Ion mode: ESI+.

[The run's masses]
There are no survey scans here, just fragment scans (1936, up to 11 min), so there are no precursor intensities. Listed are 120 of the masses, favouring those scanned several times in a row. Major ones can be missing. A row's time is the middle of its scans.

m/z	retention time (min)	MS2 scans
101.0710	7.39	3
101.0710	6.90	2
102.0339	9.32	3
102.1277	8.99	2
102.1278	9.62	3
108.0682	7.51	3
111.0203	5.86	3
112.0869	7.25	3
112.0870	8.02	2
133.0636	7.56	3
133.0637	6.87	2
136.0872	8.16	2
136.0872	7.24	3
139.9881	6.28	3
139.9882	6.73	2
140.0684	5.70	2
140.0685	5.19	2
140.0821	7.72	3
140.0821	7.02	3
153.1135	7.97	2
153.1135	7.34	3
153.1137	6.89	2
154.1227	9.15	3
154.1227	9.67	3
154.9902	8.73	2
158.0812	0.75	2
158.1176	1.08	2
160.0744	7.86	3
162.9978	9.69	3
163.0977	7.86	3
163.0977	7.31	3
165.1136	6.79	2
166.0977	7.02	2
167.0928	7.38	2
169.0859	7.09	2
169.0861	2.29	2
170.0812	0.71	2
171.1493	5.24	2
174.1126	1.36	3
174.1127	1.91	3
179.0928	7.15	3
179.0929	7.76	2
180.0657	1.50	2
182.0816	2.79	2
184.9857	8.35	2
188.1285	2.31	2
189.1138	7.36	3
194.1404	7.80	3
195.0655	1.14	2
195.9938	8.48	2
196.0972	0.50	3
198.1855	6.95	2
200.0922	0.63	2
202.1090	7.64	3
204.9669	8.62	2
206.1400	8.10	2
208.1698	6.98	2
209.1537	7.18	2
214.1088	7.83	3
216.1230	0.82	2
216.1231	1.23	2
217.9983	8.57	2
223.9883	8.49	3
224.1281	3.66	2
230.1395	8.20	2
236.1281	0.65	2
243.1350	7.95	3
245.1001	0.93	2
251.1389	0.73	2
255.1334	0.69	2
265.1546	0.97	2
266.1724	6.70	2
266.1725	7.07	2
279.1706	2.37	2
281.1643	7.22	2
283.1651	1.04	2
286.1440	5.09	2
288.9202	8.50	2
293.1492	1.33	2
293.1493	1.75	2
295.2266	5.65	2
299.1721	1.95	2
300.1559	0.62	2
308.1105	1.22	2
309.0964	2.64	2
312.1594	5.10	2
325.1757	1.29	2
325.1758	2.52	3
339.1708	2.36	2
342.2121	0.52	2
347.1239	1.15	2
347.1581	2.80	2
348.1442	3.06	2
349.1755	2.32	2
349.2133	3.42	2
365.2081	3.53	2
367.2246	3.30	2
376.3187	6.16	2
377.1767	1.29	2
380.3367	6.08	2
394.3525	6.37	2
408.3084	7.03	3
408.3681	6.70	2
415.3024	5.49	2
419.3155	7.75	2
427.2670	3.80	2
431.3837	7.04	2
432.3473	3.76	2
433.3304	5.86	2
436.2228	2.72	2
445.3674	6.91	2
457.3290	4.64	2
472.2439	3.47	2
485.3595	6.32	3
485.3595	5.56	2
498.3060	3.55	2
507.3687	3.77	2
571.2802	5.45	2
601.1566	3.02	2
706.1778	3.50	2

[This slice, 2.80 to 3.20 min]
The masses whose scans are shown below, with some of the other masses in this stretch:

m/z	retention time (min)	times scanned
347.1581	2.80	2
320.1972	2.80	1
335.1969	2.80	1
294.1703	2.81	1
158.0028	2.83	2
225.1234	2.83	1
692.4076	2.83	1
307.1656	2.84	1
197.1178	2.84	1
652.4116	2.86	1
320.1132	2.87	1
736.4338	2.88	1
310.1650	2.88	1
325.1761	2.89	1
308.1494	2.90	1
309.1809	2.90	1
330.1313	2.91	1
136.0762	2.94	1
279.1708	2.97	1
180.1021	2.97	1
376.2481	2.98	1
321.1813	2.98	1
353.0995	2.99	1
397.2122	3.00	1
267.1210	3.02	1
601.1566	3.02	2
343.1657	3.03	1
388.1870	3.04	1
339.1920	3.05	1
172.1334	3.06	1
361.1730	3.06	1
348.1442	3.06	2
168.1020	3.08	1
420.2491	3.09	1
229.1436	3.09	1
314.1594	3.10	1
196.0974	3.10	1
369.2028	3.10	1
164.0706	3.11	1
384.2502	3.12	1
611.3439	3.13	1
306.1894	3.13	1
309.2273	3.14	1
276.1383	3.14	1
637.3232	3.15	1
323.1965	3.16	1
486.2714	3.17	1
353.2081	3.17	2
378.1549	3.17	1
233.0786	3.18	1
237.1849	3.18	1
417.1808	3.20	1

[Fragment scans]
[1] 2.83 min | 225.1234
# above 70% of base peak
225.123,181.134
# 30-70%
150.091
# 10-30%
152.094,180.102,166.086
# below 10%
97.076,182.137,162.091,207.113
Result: Likely formula C11H16N2O3 ([M+H]+, ion C11H17N2O3+). Estimated probability 0.90.
Peak assignments: m/z 97.076 C5H9N2+ loss of C6H8O3; m/z 150.091 C9H12NO+ loss of C2H5NO2; m/z 152.094 C8H12N2O+•; m/z 162.091 C10H12NO+ loss of CH5NO2; m/z 166.086 C9H12NO2+ loss of C2H5NO; m/z 180.102 C10H14NO2+ loss of CH3NO; m/z 181.134 C10H17N2O+ loss of CO2; m/z 207.113 C11H15N2O2+ loss of H2O; m/z 225.123 C11H17N2O3+ (precursor)

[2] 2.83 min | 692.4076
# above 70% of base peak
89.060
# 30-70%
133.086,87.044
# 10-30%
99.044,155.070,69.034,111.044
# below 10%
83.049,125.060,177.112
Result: Likely formula C30H58O16 ([M+NH4]+, ion C30H62NO16+). Estimated probability 0.95.
Peak assignments: m/z 69.034 C4H5O+; m/z 83.049 C5H7O+; m/z 87.044 C4H7O2+; m/z 89.060 C4H9O2+; m/z 99.044 C5H7O2+; m/z 111.044 C6H7O2+; m/z 125.060 C7H9O2+; m/z 133.086 C6H13O3+; m/z 155.070 C8H11O3+; m/z 177.112 C8H17O4+

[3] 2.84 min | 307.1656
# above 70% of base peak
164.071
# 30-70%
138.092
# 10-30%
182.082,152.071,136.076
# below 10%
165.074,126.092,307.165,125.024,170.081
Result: The ion is C16H23N2O4+. Estimated probability 0.99.
Peak assignments: m/z 125.024 C6H5O3+ loss of C10H18N2O; m/z 126.092 C7H12NO+ loss of C9H11NO3; m/z 136.076 C8H10NO+ loss of C8H13NO3; m/z 138.092 C8H12NO+ loss of C8H11NO3; m/z 152.071 C8H10NO2+ loss of C8H13NO2; m/z 164.071 C9H10NO2+ loss of C7H13NO2; m/z 170.081 C8H12NO3+ loss of C8H11NO; m/z 182.082 C9H12NO3+ loss of C7H11NO; m/z 307.165 C16H23N2O4+ (precursor)

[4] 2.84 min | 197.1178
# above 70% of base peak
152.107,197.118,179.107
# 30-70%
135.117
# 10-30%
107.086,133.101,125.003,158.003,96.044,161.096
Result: The ion is C11H17O3+. Estimated probability 0.92.
Peak assignments: m/z 107.086 C8H11+ loss of C3H6O3; m/z 133.101 C10H13+ loss of CH2O2 + H2O; m/z 135.117 C10H15+ loss of CH2O3; m/z 161.096 C11H13O+ loss of 2 H2O; m/z 179.107 C11H15O2+ loss of H2O; m/z 197.118 C11H17O3+ (precursor)
Chance of each structure for C11H16O3 [M+H]+: Loliolide, CC1(C)CC(O)CC2(C)OC(=O)C=C12 0.19; none of these 0.81

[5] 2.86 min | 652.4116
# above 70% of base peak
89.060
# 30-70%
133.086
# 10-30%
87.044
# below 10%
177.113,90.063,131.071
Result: Formula C28H58O15, ion [M+NH4]+. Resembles HO-PEG14-OH (OCCOCCOCCOCCOCCOCCOCCOCCOCCOCCOCCOCCOCCOCCO) but not peak for peak; possibly an isomer.
Peak assignments: m/z 87.044 C4H7O2+; m/z 89.060 C4H9O2+; m/z 131.071 C6H11O3+; m/z 133.086 C6H13O3+; m/z 177.113 C8H17O4+

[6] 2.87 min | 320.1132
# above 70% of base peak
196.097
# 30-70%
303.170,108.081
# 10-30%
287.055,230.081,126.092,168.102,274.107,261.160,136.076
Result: Tentative composition C16H18NO6+. Estimated probability 0.83.
Peak assignments: m/z 108.081 C7H10N+; m/z 126.092 C7H12NO+ loss of C9H6O5; m/z 136.076 C8H10NO+ loss of C8H8O5; m/z 168.102 C9H14NO2+ loss of C7H4O4; m/z 196.097 C10H14NO3+ loss of C6H4O3; m/z 230.081 C13H12NO3+ loss of C3H6O3

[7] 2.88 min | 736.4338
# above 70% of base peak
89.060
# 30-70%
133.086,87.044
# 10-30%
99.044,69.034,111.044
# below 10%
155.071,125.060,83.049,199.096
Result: Likely formula C32H62O17 ([M+NH4]+, ion C32H66NO17+). Estimated probability 0.85.
Peak assignments: m/z 69.034 C4H5O+; m/z 83.049 C5H7O+; m/z 87.044 C4H7O2+; m/z 89.060 C4H9O2+; m/z 99.044 C5H7O2+; m/z 111.044 C6H7O2+; m/z 125.060 C7H9O2+; m/z 133.086 C6H13O3+; m/z 155.071 C8H11O3+; m/z 199.096 C10H15O4+
Chance of each structure for C32H62O17 [M+NH4]+: OCCOCCOCCOCCOCCOCCOCCOC1COC2C(OCCOCCOCCOCCOCCOCCO)COC12 (in silico) 0.12; none of these 0.88

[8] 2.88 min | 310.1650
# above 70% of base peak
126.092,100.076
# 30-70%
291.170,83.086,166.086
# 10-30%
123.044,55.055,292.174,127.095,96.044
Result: The ion is C16H24NO5+. Estimated probability 0.94.
Peak assignments: m/z 55.055 C4H7+; m/z 83.086 C6H11+; m/z 96.044 C5H6NO+; m/z 100.076 C5H10NO+; m/z 123.044 C7H7O2+ loss of C9H17NO3; m/z 126.092 C7H12NO+ loss of C9H12O4; m/z 166.086 C9H12NO2+ loss of C7H12O3

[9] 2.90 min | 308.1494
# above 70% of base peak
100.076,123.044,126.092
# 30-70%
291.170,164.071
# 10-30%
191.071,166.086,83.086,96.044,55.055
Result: The ion is C16H22NO5+. Estimated probability 0.93.
Peak assignments: m/z 55.055 C4H7+; m/z 83.086 C6H11+; m/z 96.044 C5H6NO+; m/z 100.076 C5H10NO+; m/z 123.044 C7H7O2+ loss of C9H15NO3; m/z 126.092 C7H12NO+ loss of C9H10O4; m/z 164.071 C9H10NO2+ loss of C7H12O3; m/z 166.086 C9H12NO2+ loss of C7H10O3; m/z 191.071 C11H11O3+ loss of C5H11NO2

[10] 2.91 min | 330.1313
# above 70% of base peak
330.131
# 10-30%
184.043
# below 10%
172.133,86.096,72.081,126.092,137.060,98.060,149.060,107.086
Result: The ion is C16H21NNaO5+. This ion alone may not settle the call. Estimated probability 0.91.
Peak assignments: m/z 72.081 C4H10N+; m/z 86.096 C5H12N+; m/z 98.060 C5H8NO+; m/z 107.086 C8H11+; m/z 126.092 C7H12NO+; m/z 137.060 C8H9O2+ loss of C8H12NNaO3; m/z 149.060 C9H9O2+ loss of C7H12NNaO3; m/z 172.133 C9H18NO2+ loss of C7H3NaO3; m/z 330.131 C16H21NNaO5+ (precursor)

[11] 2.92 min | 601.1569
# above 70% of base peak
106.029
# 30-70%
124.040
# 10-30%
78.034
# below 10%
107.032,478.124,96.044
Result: C30H24N4O10, [M+H]+: Nicofuranose or an isomer (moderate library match). O=C(OCC1OC(O)(COC(=O)c2cccnc2)C(OC(=O)c2cccnc2)C1OC(=O)c1cccnc1)c1cccnc1.
Peak assignments: m/z 78.034 C5H4N+; m/z 106.029 C6H4NO+; m/z 124.040 C6H6NO2+; m/z 478.124 C24H20N3O8+ loss of C6H5NO2

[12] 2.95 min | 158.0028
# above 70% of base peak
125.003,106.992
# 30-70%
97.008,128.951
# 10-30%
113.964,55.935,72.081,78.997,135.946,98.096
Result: Not annotated.

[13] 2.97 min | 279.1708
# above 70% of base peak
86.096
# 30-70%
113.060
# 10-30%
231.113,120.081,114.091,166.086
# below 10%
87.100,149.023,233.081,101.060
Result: Likely formula C15H22N2O3 ([M+H]+, ion C15H23N2O3+). Estimated probability 0.81. Likely class: Carboxylic acids and derivatives.
Peak assignments: m/z 86.096 C5H12N+ loss of C10H11NO3; m/z 101.060 C5H9O2+ loss of C10H14N2O; m/z 113.060 C6H9O2+ loss of C9H14N2O; m/z 114.091 C6H12NO+ loss of C9H11NO2; m/z 120.081 C8H10N+ loss of C7H13NO3; m/z 149.023 C8H5O3+ loss of C7H18N2; m/z 166.086 C9H12NO2+ loss of C6H11NO; m/z 231.113 C13H15N2O2+

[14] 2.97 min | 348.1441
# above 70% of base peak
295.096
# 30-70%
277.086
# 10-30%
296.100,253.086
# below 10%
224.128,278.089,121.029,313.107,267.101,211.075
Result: The ion is C18H22NO6+. Estimated probability 0.99.
Peak assignments: m/z 121.029 C7H5O2+; m/z 211.075 C14H11O2+ loss of C4H11NO4; m/z 224.128 C12H18NO3+ loss of C6H4O3; m/z 253.086 C16H13O3+; m/z 267.101 C17H15O3+; m/z 277.086 C18H13O3+; m/z 295.096 C18H15O4+ loss of 2 H2O + NH3; m/z 313.107 C18H17O5+ loss of H2O + NH3

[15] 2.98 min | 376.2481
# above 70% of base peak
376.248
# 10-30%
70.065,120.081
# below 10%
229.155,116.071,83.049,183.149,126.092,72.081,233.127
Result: Tentative composition C22H34NO4+. Estimated probability 0.88.
Peak assignments: m/z 70.065 C4H8N+; m/z 72.081 C4H10N+; m/z 83.049 C5H7O+; m/z 116.071 C5H10NO2+; m/z 120.081 C8H10N+; m/z 126.092 C7H12NO+; m/z 376.248 C22H34NO4+ (precursor)

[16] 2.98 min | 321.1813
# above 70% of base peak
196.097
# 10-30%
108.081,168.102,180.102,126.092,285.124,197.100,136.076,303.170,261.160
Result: Tentative composition C17H25N2O4+. Estimated probability 0.81.
Peak assignments: m/z 108.081 C7H10N+; m/z 126.092 C7H12NO+ loss of C10H13NO3; m/z 136.076 C8H10NO+ loss of C9H15NO3; m/z 168.102 C9H14NO2+ loss of C8H11NO2; m/z 180.102 C10H14NO2+ loss of C7H11NO2; m/z 196.097 C10H14NO3+ loss of C7H11NO; m/z 261.160 C15H21N2O2+ loss of C2H4O2; m/z 303.170 C17H23N2O3+ loss of H2O

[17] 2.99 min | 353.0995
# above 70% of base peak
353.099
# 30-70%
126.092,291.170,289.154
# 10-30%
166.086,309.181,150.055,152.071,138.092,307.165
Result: The ion is C18H18NaO6+. This ion alone may not settle the call. Some main peaks are unassigned, so the spectrum may be mixed.

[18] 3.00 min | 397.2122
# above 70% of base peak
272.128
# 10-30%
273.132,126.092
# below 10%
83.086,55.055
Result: Tentative composition C23H29N2O4+. Estimated probability 0.67.
Peak assignments: m/z 55.055 C4H7+; m/z 83.086 C6H11+; m/z 126.092 C7H12NO+; m/z 272.128 C16H18NO3+ loss of C7H11NO

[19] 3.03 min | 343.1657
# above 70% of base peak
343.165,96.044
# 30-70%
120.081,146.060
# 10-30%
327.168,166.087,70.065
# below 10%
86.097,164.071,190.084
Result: Likely formula C19H22N2O4 ([M+H]+, ion C19H23N2O4+). Estimated probability 0.82.
Peak assignments: m/z 70.065 C4H8N+; m/z 86.097 C5H12N+; m/z 96.044 C5H6NO+; m/z 120.081 C8H10N+; m/z 146.060 C9H8NO+ loss of C10H15NO3; m/z 164.071 C9H10NO2+ loss of C10H13NO2; m/z 166.087 C9H12NO2+ loss of C10H11NO2; m/z 343.165 C19H23N2O4+ (precursor)

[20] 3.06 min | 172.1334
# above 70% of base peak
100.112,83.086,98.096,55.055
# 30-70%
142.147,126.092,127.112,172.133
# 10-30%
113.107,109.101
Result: Likely formula C9H17NO2 ([M+H]+, ion C9H18NO2+). Estimated probability 0.81.
Peak assignments: m/z 55.055 C4H7+ loss of C5H11NO2; m/z 83.086 C6H11+ loss of C3H7NO2; m/z 98.096 C6H12N+ loss of C3H6O2; m/z 100.112 C6H14N+ loss of C3H4O2; m/z 109.101 C8H13+ loss of CH5NO2; m/z 126.092 C7H12NO+ loss of C2H6O; m/z 127.112 C8H15O+ loss of CH3NO; m/z 172.133 C9H18NO2+ (precursor)

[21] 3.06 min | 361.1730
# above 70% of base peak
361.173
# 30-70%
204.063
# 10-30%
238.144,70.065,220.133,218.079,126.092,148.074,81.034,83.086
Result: Formula candidates: C17H26N2NaO5+ 0.20. Low-mass fragments fit 126.092 C7H12NO+, 83.086 C6H11+, 81.034 C5H5O+, 70.065 C4H8N+. Commonly read as 70.065 (proline immonium), though other structures fit.

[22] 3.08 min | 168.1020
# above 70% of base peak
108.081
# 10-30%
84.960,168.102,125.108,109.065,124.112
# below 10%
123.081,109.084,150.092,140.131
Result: Likely formula C9H13NO2 ([M+H]+, ion C9H14NO2+). Estimated probability 0.89.
Peak assignments: m/z 108.081 C7H10N+ loss of C2H4O2; m/z 109.065 C7H9O+ loss of C2H5NO; m/z 123.081 C8H11O+ loss of CH3NO; m/z 124.112 C8H14N+ loss of CO2; m/z 150.092 C9H12NO+ loss of H2O; m/z 168.102 C9H14NO2+ (precursor)

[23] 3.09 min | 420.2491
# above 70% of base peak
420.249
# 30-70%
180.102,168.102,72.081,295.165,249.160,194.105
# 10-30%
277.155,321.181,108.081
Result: The ion is C22H34N3O5+. Estimated probability 0.98.
Peak assignments: m/z 72.081 C4H10N+; m/z 108.081 C7H10N+; m/z 168.102 C9H14NO2+; m/z 180.102 C10H14NO2+; m/z 194.105 C10H14N2O2+•; m/z 249.160 C14H21N2O2+ loss of C8H13NO3; m/z 277.155 C15H21N2O3+ loss of C7H13NO2; m/z 295.165 C15H23N2O4+ loss of C7H11NO; m/z 321.181 C17H25N2O4+ loss of C5H9NO; m/z 420.249 C22H34N3O5+ (precursor)

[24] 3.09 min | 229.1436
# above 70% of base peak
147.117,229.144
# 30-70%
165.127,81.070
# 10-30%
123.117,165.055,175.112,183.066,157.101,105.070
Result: Level 3: C12H20O4 | [M+H]+ | FA 12:2;O2 or isomer. Only the carbons, unsaturation and extra oxygens of the chain are known.
Peak assignments: m/z 81.070 C6H9+ loss of C6H12O4; m/z 105.070 C8H9+; m/z 123.117 C9H15+ loss of C3H6O4; m/z 147.117 C11H15+; m/z 157.101 C12H13+; m/z 165.127 C11H17O+ loss of CH2O2 + H2O; m/z 175.112 C12H15O+ loss of 3 H2O; m/z 229.144 C12H21O4+ (precursor)

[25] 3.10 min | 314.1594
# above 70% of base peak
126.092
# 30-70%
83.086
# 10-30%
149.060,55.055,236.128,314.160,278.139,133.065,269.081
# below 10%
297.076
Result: The ion is C15H24NO6+. Estimated probability 0.97.
Peak assignments: m/z 55.055 C4H7+; m/z 83.086 C6H11+; m/z 126.092 C7H12NO+ loss of C8H12O5; m/z 133.065 C9H9O+ loss of C6H15NO5; m/z 149.060 C9H9O2+ loss of C6H15NO4; m/z 236.128 C13H18NO3+ loss of C2H6O3; m/z 278.139 C15H20NO4+ loss of 2 H2O; m/z 314.160 C15H24NO6+ (precursor)

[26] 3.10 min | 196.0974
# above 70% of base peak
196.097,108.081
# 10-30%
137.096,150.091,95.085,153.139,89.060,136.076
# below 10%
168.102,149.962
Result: Tentative composition C10H14NO3+. Estimated probability 0.78.
Peak assignments: m/z 89.060 C4H9O2+ loss of C6H5NO; m/z 95.085 C7H11+ loss of C3H3NO3; m/z 108.081 C7H10N+ loss of C3H4O3; m/z 136.076 C8H10NO+ loss of C2H4O2; m/z 137.096 C9H13O+ loss of CHNO2; m/z 150.091 C9H12NO+ loss of CH2O2; m/z 168.102 C9H14NO2+ loss of CO; m/z 196.097 C10H14NO3+ (precursor)
Chance of each structure for C10H13NO3 [M+H]+: 3-(5-formyl-2,4-dimethyl-1H-pyrrol-3-yl)propanoic acid, Cc1[nH]c(C=O)c(C)c1CCC(=O)O 0.14; none of these 0.86

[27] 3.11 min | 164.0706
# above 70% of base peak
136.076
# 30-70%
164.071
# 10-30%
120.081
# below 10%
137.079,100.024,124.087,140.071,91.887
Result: The ion is C9H10NO2+. Estimated probability 0.95.
Peak assignments: m/z 120.081 C8H10N+ loss of CO2; m/z 136.076 C8H10NO+ loss of CO; m/z 164.071 C9H10NO2+ (precursor)

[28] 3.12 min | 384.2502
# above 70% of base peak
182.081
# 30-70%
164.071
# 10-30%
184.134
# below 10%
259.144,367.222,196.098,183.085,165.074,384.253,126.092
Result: Formula candidates: C19H34N3O5+ 0.74. The first would be C19H33N3O5 as [M+H]+. Under C19H34N3O5+: assigned ions: 367.222 C19H31N2O5+, 196.098 C10H14NO3+, 184.134 C10H18NO2+, 182.081 C9H12NO3+, 164.071 C9H10NO2+, 126.092 C7H12NO+.

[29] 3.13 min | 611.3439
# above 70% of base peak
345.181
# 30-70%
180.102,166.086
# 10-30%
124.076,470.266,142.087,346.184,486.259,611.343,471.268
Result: Likely formula C33H46N4O7 ([M+H]+, ion C33H47N4O7+). Estimated probability 0.85. Likely class: Tetrapyrroles and derivatives.
Peak assignments: m/z 124.076 C7H10NO+; m/z 142.087 C7H12NO2+; m/z 166.086 C9H12NO2+; m/z 180.102 C10H14NO2+; m/z 345.181 C19H25N2O4+; m/z 470.266 C26H36N3O5+ loss of C7H11NO2; m/z 486.259 C26H36N3O6+ loss of C7H11NO; m/z 611.343 C33H47N4O7+ (precursor)
Chance of each structure for C33H46N4O7 [M+H]+: CCC1C(C=C2NC(Cc3[nH]c(CC4NC(=O)C(C(C)O)=C4C)c(C)c3CCC(=O)O)=C(CCC(=O)O)C2C)NC(=O)C1C 0.09; CCC1C(CC2=NC(Cc3[nH]c(CC4NC(=O)C(CCO)=C4C)c(C)c3CCC(=O)O)C(CCC(=O)O)=C2C)NC(=O)C1C (in silico) 0.07; CCC1=C(C)C(Cc2[nH]c(Cc3[nH]c(CC4NC(=O)C(C)C4CCO)c(C)c3CCC(=O)O)c(CCC(=O)O)c2C)NC1=O (in silico) 0.04; none of these 0.80

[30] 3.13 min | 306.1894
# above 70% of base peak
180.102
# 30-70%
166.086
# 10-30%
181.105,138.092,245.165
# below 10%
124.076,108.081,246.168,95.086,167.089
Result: Tentative composition C17H25N2O3+. What was isolated is the M+1 isotope of that ion. Estimated probability 0.85.

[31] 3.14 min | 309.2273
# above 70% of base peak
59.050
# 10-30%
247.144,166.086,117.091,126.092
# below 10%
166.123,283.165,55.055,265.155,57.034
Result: Likely formula C15H32O6 ([M+H]+, ion C15H33O6+). A better scan would help confirm this. Estimated probability 0.85.
Peak assignments: m/z 55.055 C4H7+; m/z 57.034 C3H5O+; m/z 59.050 C3H7O+; m/z 117.091 C6H13O2+ loss of C9H20O4
Chance of each structure for C15H32O6 [M+H]+: PPG (5), CC(O)COC(C)COC(C)COC(C)COC(C)CO 0.20; CC(O)COCC(C)OC(C)COCC(C)OC(C)CO 0.04; CC(O)COC(C)COCC(C)OCC(C)OCC(C)O 0.04; none of these 0.72

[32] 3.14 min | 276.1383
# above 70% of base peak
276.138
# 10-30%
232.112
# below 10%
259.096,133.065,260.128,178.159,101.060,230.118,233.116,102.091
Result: Tentative composition C19H18NO+.

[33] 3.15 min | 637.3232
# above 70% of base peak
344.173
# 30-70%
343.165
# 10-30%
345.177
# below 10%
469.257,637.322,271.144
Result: Likely formula C17H22N2O4 ([2M+H]+, ion C34H45N4O8+). This ion alone may not settle the call. Estimated probability 0.84.
Peak assignments: m/z 271.144 C16H19N2O2+; m/z 343.165 C19H23N2O4+; m/z 344.173 C19H24N2O4+•; m/z 637.322 C34H45N4O8+ (precursor)

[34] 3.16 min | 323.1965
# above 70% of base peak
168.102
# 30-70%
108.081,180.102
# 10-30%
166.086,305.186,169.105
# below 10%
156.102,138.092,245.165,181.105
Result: Tentative composition C17H27N2O4+. Estimated probability 0.64.
Peak assignments: m/z 108.081 C7H10N+; m/z 138.092 C8H12NO+ loss of C9H15NO3; m/z 156.102 C8H14NO2+ loss of C9H13NO2; m/z 166.086 C9H12NO2+ loss of C8H15NO2; m/z 168.102 C9H14NO2+ loss of C8H13NO2; m/z 180.102 C10H14NO2+ loss of C7H13NO2; m/z 245.165 C15H21N2O+ loss of C2H6O3; m/z 305.186 C17H25N2O3+ loss of H2O

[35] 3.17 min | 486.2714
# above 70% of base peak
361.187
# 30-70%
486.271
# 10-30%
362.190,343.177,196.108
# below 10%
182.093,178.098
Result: Unassigned.

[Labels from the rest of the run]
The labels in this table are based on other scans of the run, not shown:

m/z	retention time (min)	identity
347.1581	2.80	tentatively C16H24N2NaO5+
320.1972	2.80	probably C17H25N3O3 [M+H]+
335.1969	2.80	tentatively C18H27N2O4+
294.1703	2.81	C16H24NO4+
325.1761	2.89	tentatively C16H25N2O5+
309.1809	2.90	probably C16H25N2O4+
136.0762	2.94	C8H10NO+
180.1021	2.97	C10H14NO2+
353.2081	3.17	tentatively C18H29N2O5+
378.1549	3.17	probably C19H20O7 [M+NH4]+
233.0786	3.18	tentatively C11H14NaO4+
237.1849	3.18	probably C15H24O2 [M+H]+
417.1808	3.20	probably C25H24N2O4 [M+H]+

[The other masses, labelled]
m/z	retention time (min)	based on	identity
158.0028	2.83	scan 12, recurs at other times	unknown (perhaps background, or a peak's tail)
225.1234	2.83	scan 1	probably C11H16N2O3 [M+H]+
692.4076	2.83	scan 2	probably C30H58O16 [M+NH4]+, in a PEG-type series, so probably a contaminant
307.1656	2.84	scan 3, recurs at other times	C16H23N2O4+ (perhaps background, or a peak's tail)
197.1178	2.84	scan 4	C11H17O3+
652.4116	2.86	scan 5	tentatively HO-PEG14-OH or an isomer, C28H58O15 [M+NH4]+, usually a lab contaminant
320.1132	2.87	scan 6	tentatively C16H18NO6+
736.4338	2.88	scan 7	probably C32H62O17 [M+NH4]+, in a PEG-type series, so probably a contaminant
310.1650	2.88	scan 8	C16H24NO5+
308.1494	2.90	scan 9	C16H22NO5+
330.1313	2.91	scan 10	probably C16H21NNaO5+
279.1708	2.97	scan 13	probably C15H22N2O3 [M+H]+
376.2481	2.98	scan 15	tentatively C22H34NO4+
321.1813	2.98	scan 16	tentatively C17H25N2O4+
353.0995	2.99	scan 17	probably C18H18NaO6+ (the spectrum may be mixed)
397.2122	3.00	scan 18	tentatively C23H29N2O4+
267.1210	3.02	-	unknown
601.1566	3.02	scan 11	tentatively Nicofuranose or an isomer, C30H24N4O10 [M+H]+
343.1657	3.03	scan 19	probably C19H22N2O4 [M+H]+
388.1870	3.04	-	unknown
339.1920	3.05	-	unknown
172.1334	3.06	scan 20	probably C9H17NO2 [M+H]+
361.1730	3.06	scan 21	unknown
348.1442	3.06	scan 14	C18H22NO6+
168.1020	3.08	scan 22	probably C9H13NO2 [M+H]+
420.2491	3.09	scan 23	C22H34N3O5+
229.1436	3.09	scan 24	tentatively FA 12:2;O2 or an isomer, C12H20O4 [M+H]+
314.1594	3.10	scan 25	C15H24NO6+
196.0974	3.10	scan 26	tentatively C10H14NO3+
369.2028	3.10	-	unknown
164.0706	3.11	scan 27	C9H10NO2+
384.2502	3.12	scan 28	unknown
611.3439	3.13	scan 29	probably C33H46N4O7 [M+H]+
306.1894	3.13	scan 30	perhaps an isotope peak of C17H25N2O3+
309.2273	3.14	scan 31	probably C15H32O6 [M+H]+
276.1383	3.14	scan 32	tentatively C19H18NO+
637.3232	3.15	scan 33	probably C17H22N2O4 [2M+H]+
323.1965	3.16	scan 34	tentatively C17H27N2O4+
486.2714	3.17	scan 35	unknown